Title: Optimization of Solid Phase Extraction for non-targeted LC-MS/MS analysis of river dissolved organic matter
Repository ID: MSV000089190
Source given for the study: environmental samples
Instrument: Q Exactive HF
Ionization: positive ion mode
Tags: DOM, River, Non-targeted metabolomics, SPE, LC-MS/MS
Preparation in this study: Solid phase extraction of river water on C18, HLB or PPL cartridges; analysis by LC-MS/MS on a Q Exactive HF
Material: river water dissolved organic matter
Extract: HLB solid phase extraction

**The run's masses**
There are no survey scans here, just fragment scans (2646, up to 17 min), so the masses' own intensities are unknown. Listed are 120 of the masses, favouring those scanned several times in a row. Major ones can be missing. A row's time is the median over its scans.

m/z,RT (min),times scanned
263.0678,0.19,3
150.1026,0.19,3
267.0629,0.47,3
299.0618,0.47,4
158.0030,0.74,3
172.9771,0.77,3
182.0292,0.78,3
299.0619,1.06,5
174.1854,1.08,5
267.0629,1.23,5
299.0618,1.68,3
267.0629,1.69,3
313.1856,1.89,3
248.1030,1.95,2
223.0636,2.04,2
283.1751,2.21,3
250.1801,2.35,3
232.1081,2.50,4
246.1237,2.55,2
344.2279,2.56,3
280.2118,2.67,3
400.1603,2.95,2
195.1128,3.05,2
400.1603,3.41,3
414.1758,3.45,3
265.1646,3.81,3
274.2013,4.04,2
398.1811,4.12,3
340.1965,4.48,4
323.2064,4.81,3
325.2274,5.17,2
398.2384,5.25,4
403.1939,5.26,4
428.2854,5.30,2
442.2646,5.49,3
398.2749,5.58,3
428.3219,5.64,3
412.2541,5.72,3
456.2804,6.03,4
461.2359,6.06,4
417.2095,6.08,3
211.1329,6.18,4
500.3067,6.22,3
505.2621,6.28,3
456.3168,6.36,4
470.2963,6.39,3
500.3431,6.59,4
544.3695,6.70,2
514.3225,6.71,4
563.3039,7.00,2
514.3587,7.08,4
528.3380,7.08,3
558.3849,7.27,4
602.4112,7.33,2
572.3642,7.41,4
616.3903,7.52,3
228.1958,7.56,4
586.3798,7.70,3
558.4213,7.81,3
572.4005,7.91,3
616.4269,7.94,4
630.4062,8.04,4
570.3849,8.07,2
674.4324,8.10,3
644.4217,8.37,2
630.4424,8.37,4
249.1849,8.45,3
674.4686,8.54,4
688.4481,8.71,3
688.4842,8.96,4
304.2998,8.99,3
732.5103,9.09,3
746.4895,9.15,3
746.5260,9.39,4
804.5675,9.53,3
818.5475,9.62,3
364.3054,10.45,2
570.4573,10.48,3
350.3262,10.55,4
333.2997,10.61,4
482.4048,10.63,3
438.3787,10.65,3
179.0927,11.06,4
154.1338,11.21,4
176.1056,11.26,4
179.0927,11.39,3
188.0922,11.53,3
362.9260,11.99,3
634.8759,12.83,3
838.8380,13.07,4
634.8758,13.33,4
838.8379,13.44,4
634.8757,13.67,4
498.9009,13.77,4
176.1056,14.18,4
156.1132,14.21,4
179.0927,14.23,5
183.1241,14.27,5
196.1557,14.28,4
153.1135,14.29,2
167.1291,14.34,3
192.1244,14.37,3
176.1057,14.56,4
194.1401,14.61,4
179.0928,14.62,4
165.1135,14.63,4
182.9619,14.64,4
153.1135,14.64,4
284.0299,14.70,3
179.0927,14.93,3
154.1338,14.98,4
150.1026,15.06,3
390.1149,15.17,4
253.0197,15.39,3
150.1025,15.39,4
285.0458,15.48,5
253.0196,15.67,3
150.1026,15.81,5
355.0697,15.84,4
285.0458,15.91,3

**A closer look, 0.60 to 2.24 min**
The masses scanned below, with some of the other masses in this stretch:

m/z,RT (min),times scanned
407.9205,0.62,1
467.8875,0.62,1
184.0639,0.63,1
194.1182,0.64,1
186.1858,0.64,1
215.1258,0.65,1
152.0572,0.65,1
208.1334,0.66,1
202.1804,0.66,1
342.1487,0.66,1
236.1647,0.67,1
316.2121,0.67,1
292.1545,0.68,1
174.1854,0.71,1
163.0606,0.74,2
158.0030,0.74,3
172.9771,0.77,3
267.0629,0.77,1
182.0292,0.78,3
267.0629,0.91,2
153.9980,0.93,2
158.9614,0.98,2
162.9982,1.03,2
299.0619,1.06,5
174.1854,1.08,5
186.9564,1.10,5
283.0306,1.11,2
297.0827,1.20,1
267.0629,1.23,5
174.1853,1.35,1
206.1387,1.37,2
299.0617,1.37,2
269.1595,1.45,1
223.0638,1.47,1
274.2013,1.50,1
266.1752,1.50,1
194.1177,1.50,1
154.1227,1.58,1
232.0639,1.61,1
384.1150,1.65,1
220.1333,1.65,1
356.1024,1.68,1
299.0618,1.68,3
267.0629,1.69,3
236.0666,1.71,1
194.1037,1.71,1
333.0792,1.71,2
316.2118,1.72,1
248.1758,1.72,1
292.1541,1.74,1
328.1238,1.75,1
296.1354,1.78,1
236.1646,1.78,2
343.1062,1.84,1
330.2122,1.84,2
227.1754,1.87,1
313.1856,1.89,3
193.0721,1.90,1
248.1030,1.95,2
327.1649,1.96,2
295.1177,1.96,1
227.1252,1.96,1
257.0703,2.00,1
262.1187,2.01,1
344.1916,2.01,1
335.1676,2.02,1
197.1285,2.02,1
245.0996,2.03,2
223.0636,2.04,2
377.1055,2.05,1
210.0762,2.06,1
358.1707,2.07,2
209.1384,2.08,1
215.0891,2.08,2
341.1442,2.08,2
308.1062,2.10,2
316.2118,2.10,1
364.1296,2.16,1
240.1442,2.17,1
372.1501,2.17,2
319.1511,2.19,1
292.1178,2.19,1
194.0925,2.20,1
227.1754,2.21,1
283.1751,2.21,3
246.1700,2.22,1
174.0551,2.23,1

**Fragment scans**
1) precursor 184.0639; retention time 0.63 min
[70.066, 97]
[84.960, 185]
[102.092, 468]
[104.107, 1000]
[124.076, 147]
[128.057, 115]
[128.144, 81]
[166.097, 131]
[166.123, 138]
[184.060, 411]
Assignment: [M+H]+ of C5H13NO4S, probably choline sulfate, C[N+](C)(C)CCOS(=O)(=O)[O-]. Confidence 0.78. Likely class: Organic sulfuric acids and derivatives. This scan alone may not settle the call.
Peaks: 104.107 = C5H14NO+ choline | 102.092 = C5H12NO+ (H2O3S lost) | 70.066 = C4H8N+
Candidates for C5H13NO4S [M+H]+, with the chance of each: 0.78 choline sulfate, C[N+](C)(C)CCOS(=O)(=O)[O-] | 0.22 none of these

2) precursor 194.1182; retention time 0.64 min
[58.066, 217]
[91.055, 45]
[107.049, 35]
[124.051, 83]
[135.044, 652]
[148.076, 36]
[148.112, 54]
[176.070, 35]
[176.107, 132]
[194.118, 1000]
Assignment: Ion C11H16NO2+, likely [M]+ of C11H16NO2; structure open. Confidence 0.83.
Peaks: 194.118 = C11H16NO2+ (precursor) | 176.107 = C11H14NO+ (H2O lost) | 148.112 = C10H14N+ (CH2O2 lost) | 148.076 = C9H10NO+ (C2H6O lost) | 135.044 = C8H7O2+ (C3H9N lost) | 107.049 = C7H7O+ (C4H9NO lost) | 91.055 = C7H7+ | 58.066 = C3H8N+
Candidates for C11H16NO2 [M]+, with the chance of each: 0.52 (4-carboxyphenyl)methyl-trimethylazanium, C[N+](C)(C)Cc1ccc(C(=O)O)cc1 | 0.06 (3-carboxyphenyl)methyl-trimethylazanium, C[N+](C)(C)Cc1cccc(C(=O)O)c1 | 0.42 none of these

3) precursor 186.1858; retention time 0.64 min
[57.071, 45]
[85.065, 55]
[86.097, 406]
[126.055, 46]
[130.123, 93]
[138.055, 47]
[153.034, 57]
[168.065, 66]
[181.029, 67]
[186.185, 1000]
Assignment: Ion C11H24NO+, likely [M+H]+ of C11H23NO; structure open. Confidence 0.73.
Peaks: 186.185 = C11H24NO+ (precursor) | 130.123 = C7H16NO+ (C4H8 lost) | 86.097 = C5H12N+ | 85.065 = C5H9O+ | 57.071 = C4H9+
Candidates, with the chance of each: 0.15 1-ethyl-2,2,6,6-tetramethylpiperidin-4-ol, CCN1C(C)(C)CC(O)CC1(C)C as [M+H]+ | 0.14 1,1,2,2,6,6-hexamethylpiperidin-1-ium-4-ol, CC1(C)CC(O)CC(C)(C)[N+]1(C)C as [M]+ | 0.71 none of these

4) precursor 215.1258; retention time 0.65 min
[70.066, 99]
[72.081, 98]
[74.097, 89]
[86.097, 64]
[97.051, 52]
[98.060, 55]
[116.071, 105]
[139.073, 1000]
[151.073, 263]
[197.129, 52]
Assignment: [M+H]+ of C7H14N6O2; a weak lead is 2-N,4-N-bis(methoxymethyl)-1,3,5-triazine-2,4,6-triamine, COCNc1nc(N)nc(NCOC)n1 or something close to it. Confidence 0.50.
Peaks: 74.097 = C4H12N+ | 72.081 = C4H10N+ | 70.066 = C4H8N+

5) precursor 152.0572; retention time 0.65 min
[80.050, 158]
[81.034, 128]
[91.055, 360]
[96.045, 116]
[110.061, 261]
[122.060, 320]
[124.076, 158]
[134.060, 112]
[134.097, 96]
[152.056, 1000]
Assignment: Low-mass fragments fit 122.060 C7H8NO+, 96.045 C5H6NO+, 81.034 C5H5O+, 80.050 C5H6N+.

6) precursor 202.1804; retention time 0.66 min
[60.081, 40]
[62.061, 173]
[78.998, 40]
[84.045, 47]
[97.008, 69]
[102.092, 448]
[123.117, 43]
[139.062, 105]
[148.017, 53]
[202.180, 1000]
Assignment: [M+H]+ of C11H23NO2, probably 4-Hydroxy-1-(2-hydroxyethyl)-2,2,6,6-tetramethylpiperidine, CC1(C)CC(O)CC(C)(C)N1CCO. Confidence 0.74. Likely class: Piperidines.
Peaks: 202.180 = C11H24NO2+ (precursor) | 123.117 = C9H15+ | 102.092 = C5H12NO+ | 84.045 = C4H6NO+ | 62.061 = C2H8NO+ | 60.081 = C3H10N+
Candidates for C11H23NO2 [M+H]+, with the chance of each: 0.74 4-Hydroxy-1-(2-hydroxyethyl)-2,2,6,6-tetramethylpiperidine, CC1(C)CC(O)CC(C)(C)N1CCO | 0.04 1-(2-hydroxyethyl)-2,2,5,6-tetramethylpiperidin-4-ol, CC1C(O)CC(C)(C)N(CCO)C1C | 0.04 1-(2-hydroxyethyl)-2,2,5,5-tetramethylpiperidin-4-ol, CC1(C)CN(CCO)C(C)(C)CC1O | 0.18 none of these

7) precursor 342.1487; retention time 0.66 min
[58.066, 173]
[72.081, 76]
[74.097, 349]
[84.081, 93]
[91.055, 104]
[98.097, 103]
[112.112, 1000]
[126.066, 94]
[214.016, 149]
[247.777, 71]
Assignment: Ranked ion formulas (unconfirmed): C23H20NO2+ 0.85. Assuming C23H20NO2+: fragments: 91.055 C7H7+, 84.081 C5H10N+, 72.081 C4H10N+, 58.066 C3H8N+. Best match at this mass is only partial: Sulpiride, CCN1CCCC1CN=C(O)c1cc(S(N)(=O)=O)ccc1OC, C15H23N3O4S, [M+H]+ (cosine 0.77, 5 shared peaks).

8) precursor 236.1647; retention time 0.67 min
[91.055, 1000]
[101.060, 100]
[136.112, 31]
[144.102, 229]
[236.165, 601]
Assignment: Ion C14H22NO2+, likely [M]+ of C14H22NO2; structure open. Confidence 0.72.
Peaks: 236.165 = C14H22NO2+ (precursor) | 144.102 = C7H14NO2+ (C7H8 lost) | 101.060 = C5H9O2+ | 91.055 = C7H7+
Candidates for C14H22NO2 [M]+, with the chance of each: 0.17 C[N+](C)(CCCCC(=O)O)Cc1ccccc1 (in silico) | 0.83 none of these

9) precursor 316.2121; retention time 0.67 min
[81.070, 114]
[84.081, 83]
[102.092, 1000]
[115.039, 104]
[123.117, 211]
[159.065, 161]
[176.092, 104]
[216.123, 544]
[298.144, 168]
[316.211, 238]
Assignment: Ion C16H30NO5+, likely [M+H]+ of C16H29NO5; structure open. Confidence 0.85.
Peaks: 316.211 = C16H30NO5+ (precursor) | 216.123 = C10H18NO4+ | 176.092 = C7H14NO4+ | 159.065 = C7H11O4+ | 123.117 = C9H15+ | 115.039 = C5H7O3+ | 102.092 = C5H12NO+ | 84.081 = C5H10N+ | 81.070 = C6H9+
Candidates for C16H29NO5 [M+H]+, with the chance of each: 0.44 COC(=O)CCC(=O)OCCN1C(C)(C)CC(O)CC1(C)C | 0.25 C=C(CC(=O)OC)OOCCN1C(C)(C)CC(O)CC1(C)C | 0.31 none of these

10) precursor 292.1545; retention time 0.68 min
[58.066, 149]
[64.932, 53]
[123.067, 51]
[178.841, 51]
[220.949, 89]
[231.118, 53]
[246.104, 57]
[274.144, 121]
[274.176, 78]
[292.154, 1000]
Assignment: Tentative composition C16H22NO4+.

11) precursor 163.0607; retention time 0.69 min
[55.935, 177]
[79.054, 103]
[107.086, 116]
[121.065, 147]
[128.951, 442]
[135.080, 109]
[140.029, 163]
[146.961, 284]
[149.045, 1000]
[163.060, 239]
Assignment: Likely siloxane background ion. Confidence 0.95.

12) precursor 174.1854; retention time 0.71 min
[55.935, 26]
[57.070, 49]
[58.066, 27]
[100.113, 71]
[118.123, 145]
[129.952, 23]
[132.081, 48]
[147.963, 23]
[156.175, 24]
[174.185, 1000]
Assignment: Ion C10H24NO+, likely [M+H]+ of C10H23NO; structure open. Confidence 0.91. Likely class: Organonitrogen compounds. This scan alone may not settle the call.
Peaks: 174.185 = C10H24NO+ (precursor) | 156.175 = C10H22N+ (H2O lost) | 118.123 = C6H16NO+ (C4H8 lost) | 100.113 = C6H14N+ (C4H10O lost) | 58.066 = C3H8N+ | 57.070 = C4H9+

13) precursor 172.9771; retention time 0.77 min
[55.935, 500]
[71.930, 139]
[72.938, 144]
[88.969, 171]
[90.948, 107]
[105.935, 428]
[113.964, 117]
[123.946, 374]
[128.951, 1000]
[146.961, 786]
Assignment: Likely inorganic or metal-containing ion. Confidence 0.80.

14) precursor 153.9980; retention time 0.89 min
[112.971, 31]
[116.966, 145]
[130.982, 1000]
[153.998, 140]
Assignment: Likely inorganic or metal-containing ion. Confidence 0.80.

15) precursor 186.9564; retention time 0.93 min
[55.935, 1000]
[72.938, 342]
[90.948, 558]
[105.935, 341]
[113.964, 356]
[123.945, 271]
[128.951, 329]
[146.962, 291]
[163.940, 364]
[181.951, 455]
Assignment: Likely inorganic or metal-containing ion. Confidence 0.80.

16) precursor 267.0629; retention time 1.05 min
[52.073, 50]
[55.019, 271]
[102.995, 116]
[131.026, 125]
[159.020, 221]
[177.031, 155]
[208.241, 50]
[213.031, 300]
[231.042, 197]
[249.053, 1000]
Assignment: [M+H]+ of C9H15O7P; best candidate, uncertain: 3-[bis(2-carboxyethyl)phosphoryl]propanoic acid, O=C(O)CCP(=O)(CCC(=O)O)CCC(=O)O. Confidence 0.55. Likely class: Carboxylic acids and derivatives.
Peaks: 249.053 = C9H14O6P+ (H2O lost) | 231.042 = C9H12O5P+ (2 H2O lost) | 213.031 = C9H10O4P+ (3 H2O lost) | 177.031 = C6H10O4P+ (C3H6O3 lost) | 159.020 = C6H8O3P+ | 55.019 = C3H3O+
Candidates for C9H15O7P [M+H]+, with the chance of each: 0.55 3-[bis(2-carboxyethyl)phosphoryl]propanoic acid, O=C(O)CCP(=O)(CCC(=O)O)CCC(=O)O | 0.45 none of these

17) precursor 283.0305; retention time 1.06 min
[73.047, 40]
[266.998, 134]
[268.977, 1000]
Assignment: Likely inorganic or metal-containing ion. Confidence 0.80.

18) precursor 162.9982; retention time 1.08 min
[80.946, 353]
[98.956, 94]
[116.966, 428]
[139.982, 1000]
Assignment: Likely inorganic or metal-containing ion. Confidence 0.80.

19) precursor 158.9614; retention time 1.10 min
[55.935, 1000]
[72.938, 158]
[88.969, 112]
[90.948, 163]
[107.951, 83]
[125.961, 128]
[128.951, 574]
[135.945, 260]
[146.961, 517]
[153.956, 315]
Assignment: Likely salt cluster ion. Confidence 0.80.

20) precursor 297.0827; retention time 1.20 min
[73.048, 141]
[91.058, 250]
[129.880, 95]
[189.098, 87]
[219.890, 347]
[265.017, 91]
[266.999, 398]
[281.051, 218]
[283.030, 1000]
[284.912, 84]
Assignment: Probably not a sample metabolite as such: iron adduct ion, FeC10H25O4S+. Confidence 0.68.

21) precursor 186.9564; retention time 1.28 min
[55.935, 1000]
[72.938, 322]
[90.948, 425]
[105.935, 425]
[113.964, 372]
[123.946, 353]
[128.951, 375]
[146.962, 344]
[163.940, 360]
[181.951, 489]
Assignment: Likely inorganic or metal-containing ion. Confidence 0.80.

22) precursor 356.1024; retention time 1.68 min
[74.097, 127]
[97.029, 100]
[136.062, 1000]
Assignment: Low-mass fragments fit 136.062 C5H6N5+, 97.029 C5H5O2+. Often a marker: 136.062 (protonated adenine); isomers are possible. Ranked ion formulas (unconfirmed): C13H18N5O5S+ 0.50.

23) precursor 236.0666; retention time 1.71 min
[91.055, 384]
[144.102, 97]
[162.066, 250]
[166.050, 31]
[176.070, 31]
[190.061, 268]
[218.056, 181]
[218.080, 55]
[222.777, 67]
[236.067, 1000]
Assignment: Tentative composition C10H10N3O4+. Confidence 0.80.
Peaks: 236.067 = C10H10N3O4+ (precursor) | 218.056 = C10H8N3O3+ (H2O lost) | 190.061 = C9H8N3O2+ (CH2O2 lost) | 166.050 = C8H8NO3+ (C2H2N2O lost) | 162.066 = C8H8N3O+ (C2H2O3 lost) | 91.055 = C7H7+

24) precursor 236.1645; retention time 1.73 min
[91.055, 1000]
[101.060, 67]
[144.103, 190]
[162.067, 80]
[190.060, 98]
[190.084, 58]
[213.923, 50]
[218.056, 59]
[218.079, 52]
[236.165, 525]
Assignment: The ion is C14H22NO2+. This scan alone may not settle the call. Confidence 0.98.
Peaks: 236.165 = C14H22NO2+ (precursor) | 144.103 = C7H14NO2+ (C7H8 lost) | 101.060 = C5H9O2+ | 91.055 = C7H7+

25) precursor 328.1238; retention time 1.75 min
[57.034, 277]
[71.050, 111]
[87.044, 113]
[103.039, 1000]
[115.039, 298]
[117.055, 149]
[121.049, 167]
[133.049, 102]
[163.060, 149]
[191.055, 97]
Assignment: Tentative composition C11H22NO10+. Confidence 0.51.
Peaks: 191.055 = C7H11O6+ | 163.060 = C6H11O5+ | 133.049 = C5H9O4+ | 121.049 = C4H9O4+ | 117.055 = C5H9O3+ | 115.039 = C5H7O3+ | 103.039 = C4H7O3+ | 87.044 = C4H7O2+ | 71.050 = C4H7O+ | 57.034 = C3H5O+

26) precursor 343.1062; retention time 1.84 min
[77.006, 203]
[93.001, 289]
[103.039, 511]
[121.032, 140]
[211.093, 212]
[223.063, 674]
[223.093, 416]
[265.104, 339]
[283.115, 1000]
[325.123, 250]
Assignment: Low-mass fragments fit 103.039 C4H7O3+.

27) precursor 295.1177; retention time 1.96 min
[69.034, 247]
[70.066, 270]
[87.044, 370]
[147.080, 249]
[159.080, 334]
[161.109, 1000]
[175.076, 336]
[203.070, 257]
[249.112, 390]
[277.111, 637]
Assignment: Mass differences fit CH2O2 to 249.112. Low-mass fragments fit 147.080 C10H11O+, 87.044 C4H7O2+.

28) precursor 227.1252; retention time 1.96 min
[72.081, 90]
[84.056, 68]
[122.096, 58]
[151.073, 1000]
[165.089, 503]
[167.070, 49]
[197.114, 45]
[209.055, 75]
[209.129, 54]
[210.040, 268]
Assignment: Low-mass fragments fit 122.096 C8H12N+, 84.056 C3H6N3+, 72.081 C4H10N+. Ranked ion formulas (unconfirmed): C8H15N6O2+ 0.35.

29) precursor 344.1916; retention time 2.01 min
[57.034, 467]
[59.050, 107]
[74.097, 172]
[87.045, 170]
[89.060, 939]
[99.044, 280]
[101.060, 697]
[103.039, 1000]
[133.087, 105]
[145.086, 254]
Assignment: Ranked ion formulas (unconfirmed): C13H30NO9+ 0.83. Assuming C13H30NO9+: peaks explained: 145.086 C7H13O3+, 133.087 C6H13O3+, 103.039 C4H7O3+, 101.060 C5H9O2+, 99.044 C5H7O2+, 89.060 C4H9O2+, 87.045 C4H7O2+, 59.050 C3H7O+, 57.034 C3H5O+.

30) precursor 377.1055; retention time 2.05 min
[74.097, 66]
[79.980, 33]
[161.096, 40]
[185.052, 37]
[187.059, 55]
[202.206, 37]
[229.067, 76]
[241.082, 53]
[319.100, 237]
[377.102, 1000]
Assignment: Low-mass fragments fit 161.096 C11H13O+, 74.097 C4H12N+.

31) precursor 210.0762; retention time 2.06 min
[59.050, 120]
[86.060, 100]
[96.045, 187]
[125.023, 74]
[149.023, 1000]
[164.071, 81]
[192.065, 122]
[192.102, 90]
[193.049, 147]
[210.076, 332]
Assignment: Ion C10H12NO4+, likely [M+H]+ of C10H11NO4; structure open. Confidence 0.87.
Peaks: 210.076 = C10H12NO4+ (precursor) | 193.049 = C10H9O4+ (NH3 lost) | 192.065 = C10H10NO3+ (H2O lost) | 164.071 = C9H10NO2+ (CH2O2 lost) | 149.023 = C8H5O3+ (C2H7NO lost) | 125.023 = C6H5O3+ (C4H7NO lost) | 96.045 = C5H6NO+ | 86.060 = C4H8NO+ | 59.050 = C3H7O+
Candidates for C10H11NO4 [M+H]+, with the chance of each: 0.18 4-(2-aminoethoxycarbonyl)benzoic acid, NCCOC(=O)c1ccc(C(=O)O)cc1 | 0.16 2-aminoethyl 1,3-benzodioxole-5-carboxylate, NCCOC(=O)c1ccc2c(c1)OCO2 | 0.66 none of these

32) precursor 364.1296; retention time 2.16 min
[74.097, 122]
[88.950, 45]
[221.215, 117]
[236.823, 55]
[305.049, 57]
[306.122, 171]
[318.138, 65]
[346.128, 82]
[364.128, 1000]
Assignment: Tentative composition C20H18N3O4+. Another ion of the same compound would help confirm this.

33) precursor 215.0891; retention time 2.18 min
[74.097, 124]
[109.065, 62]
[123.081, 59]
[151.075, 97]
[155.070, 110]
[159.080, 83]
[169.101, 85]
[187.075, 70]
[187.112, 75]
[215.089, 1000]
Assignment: Tentative composition C8H16NaO5+. This spectrum alone may not be enough to confirm it.

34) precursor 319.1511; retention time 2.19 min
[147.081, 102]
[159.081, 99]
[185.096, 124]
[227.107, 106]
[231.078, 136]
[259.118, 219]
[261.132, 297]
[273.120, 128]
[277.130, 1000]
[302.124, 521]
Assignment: Tentative composition C14H19N6O3+. This scan alone may not settle the call. Confidence 0.75.
Peaks: 302.124 = C14H16N5O3+ (NH3 lost) | 277.130 = C13H17N4O3+ (CH2N2 lost) | 259.118 = C13H15N4O2+ (CH4N2O lost) | 231.078 = C12H11N2O3+ (C2H8N4 lost) | 147.081 = C10H11O+

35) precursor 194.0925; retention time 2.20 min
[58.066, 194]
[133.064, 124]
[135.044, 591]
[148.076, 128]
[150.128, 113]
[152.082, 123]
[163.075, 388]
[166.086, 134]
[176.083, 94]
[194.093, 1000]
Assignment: The ion is C9H12N3O2+.

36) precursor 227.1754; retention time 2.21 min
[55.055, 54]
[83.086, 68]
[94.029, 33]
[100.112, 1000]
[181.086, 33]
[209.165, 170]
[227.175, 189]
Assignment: [M+H]+ of C12H22N2O2; best candidate, uncertain: 1,8-diazacyclotetradecane-2,7-dione, O=C1CCCCC(=O)NCCCCCCN1. Confidence 0.62.
Peaks: 227.175 = C12H23N2O2+ (precursor) | 209.165 = C12H21N2O+ (H2O lost) | 100.112 = C6H14N+ | 83.086 = C6H11+ | 55.055 = C4H7+
Candidates for C12H22N2O2 [M+H]+, with the chance of each: 0.62 1,8-diazacyclotetradecane-2,7-dione, O=C1CCCCC(=O)NCCCCCCN1 | 0.38 none of these

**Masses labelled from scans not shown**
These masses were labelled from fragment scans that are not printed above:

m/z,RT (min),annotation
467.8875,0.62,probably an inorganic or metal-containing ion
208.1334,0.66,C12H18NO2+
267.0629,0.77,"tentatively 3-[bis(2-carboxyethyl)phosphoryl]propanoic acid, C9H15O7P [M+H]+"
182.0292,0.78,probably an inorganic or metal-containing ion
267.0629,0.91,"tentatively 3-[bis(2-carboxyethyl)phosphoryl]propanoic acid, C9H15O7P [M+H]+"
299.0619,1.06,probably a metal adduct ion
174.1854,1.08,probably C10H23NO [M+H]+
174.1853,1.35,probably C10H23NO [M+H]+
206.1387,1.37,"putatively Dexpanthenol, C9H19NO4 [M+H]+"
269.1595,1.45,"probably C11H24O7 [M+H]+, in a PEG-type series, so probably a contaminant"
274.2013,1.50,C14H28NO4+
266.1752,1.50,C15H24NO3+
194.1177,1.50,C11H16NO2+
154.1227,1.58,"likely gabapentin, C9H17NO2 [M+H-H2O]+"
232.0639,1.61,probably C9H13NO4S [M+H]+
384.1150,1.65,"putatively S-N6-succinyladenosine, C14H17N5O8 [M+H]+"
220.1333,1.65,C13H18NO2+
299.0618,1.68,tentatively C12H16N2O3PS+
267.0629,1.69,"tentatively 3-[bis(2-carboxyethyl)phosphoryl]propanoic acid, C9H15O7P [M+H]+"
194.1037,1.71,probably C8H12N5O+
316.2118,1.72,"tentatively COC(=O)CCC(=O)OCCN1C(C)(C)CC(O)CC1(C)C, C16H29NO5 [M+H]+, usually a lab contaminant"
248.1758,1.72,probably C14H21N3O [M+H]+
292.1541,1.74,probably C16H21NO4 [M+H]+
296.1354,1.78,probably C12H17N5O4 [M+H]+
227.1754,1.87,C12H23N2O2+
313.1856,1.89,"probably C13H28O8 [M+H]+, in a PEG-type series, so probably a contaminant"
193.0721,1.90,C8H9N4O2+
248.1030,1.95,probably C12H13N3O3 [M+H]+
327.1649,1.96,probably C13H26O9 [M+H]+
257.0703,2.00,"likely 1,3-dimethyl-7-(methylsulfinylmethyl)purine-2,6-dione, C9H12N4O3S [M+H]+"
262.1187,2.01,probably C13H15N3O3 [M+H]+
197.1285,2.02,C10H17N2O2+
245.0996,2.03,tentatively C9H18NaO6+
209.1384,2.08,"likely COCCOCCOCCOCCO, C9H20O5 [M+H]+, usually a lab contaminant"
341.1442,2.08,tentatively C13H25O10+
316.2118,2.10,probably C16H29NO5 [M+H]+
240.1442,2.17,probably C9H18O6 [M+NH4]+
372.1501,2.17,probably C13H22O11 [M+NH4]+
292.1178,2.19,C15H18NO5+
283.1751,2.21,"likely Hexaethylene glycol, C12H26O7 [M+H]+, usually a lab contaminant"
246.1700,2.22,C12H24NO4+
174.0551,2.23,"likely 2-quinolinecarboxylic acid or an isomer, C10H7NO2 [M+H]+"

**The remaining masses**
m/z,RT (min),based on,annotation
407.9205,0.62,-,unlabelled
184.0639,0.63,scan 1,"likely choline sulfate, C5H13NO4S [M+H]+"
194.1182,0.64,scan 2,probably C11H16NO2 [M]+
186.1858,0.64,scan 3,probably C11H23NO [M+H]+
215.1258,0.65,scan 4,"tentatively 2-N,4-N-bis(methoxymethyl)-1,3,5-triazine-2,4,6-triamine or an isomer, C7H14N6O2 [M+H]+, usually a lab contaminant"
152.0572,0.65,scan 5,unlabelled
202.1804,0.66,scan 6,"likely 4-Hydroxy-1-(2-hydroxyethyl)-2,2,6,6-tetramethylpiperidine, C11H23NO2 [M+H]+, usually a lab contaminant"
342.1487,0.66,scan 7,unlabelled
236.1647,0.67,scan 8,probably C14H22NO2 [M]+
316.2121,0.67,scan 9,probably C16H29NO5 [M+H]+
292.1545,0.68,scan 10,tentatively C16H22NO4+
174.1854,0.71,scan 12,probably C10H23NO [M+H]+
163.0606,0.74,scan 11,probably a siloxane background ion
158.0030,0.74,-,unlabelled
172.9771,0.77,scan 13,probably an inorganic or metal-containing ion
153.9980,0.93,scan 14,probably an inorganic or metal-containing ion
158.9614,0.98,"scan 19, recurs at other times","probably a salt cluster ion (perhaps background, or a peak's tail)"
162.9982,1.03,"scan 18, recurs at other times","probably an inorganic or metal-containing ion (perhaps background, or a peak's tail)"
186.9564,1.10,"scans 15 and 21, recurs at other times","probably an inorganic or metal-containing ion (perhaps background, or a peak's tail)"
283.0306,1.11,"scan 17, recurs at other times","probably an inorganic or metal-containing ion (perhaps background, or a peak's tail)"
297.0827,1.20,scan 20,probably an iron adduct ion
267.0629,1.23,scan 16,"tentatively 3-[bis(2-carboxyethyl)phosphoryl]propanoic acid, C9H15O7P [M+H]+"
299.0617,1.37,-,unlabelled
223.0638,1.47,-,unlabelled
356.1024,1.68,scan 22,unlabelled
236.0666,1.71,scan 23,tentatively C10H10N3O4+
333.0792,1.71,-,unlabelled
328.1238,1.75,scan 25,tentatively C11H22NO10+
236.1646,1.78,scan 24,probably C14H22NO2+
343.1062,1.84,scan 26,unlabelled
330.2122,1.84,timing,"probably [M+NH4]+ of the molecule that gives 313.1856 (C13H28O8), in a PEG-type series, so probably a contaminant"
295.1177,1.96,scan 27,unlabelled
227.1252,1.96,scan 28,unlabelled
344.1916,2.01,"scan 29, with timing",probably [M+NH4]+ of the molecule that gives 327.1649 (C13H26O9)
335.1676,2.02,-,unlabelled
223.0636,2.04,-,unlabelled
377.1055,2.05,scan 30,unlabelled
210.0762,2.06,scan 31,probably C10H11NO4 [M+H]+
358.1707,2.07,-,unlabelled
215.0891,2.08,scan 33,tentatively C8H16NaO5+
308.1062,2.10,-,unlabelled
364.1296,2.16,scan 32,tentatively C20H18N3O4+
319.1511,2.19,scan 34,tentatively C14H19N6O3+
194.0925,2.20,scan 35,probably C9H12N3O2+
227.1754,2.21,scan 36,"tentatively 1,8-diazacyclotetradecane-2,7-dione, C12H22N2O2 [M+H]+, usually a lab contaminant"

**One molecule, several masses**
- At 1.89 min, 2 masses probably come from one molecule, C13H28O8, in a PEG-type series, so probably a contaminant: 313.1856 [M+H]+ and 330.2122 [M+NH4]+.
- At 1.96 min, 2 masses probably come from one molecule, C13H26O9: 327.1649 [M+H]+ and 344.1916 [M+NH4]+.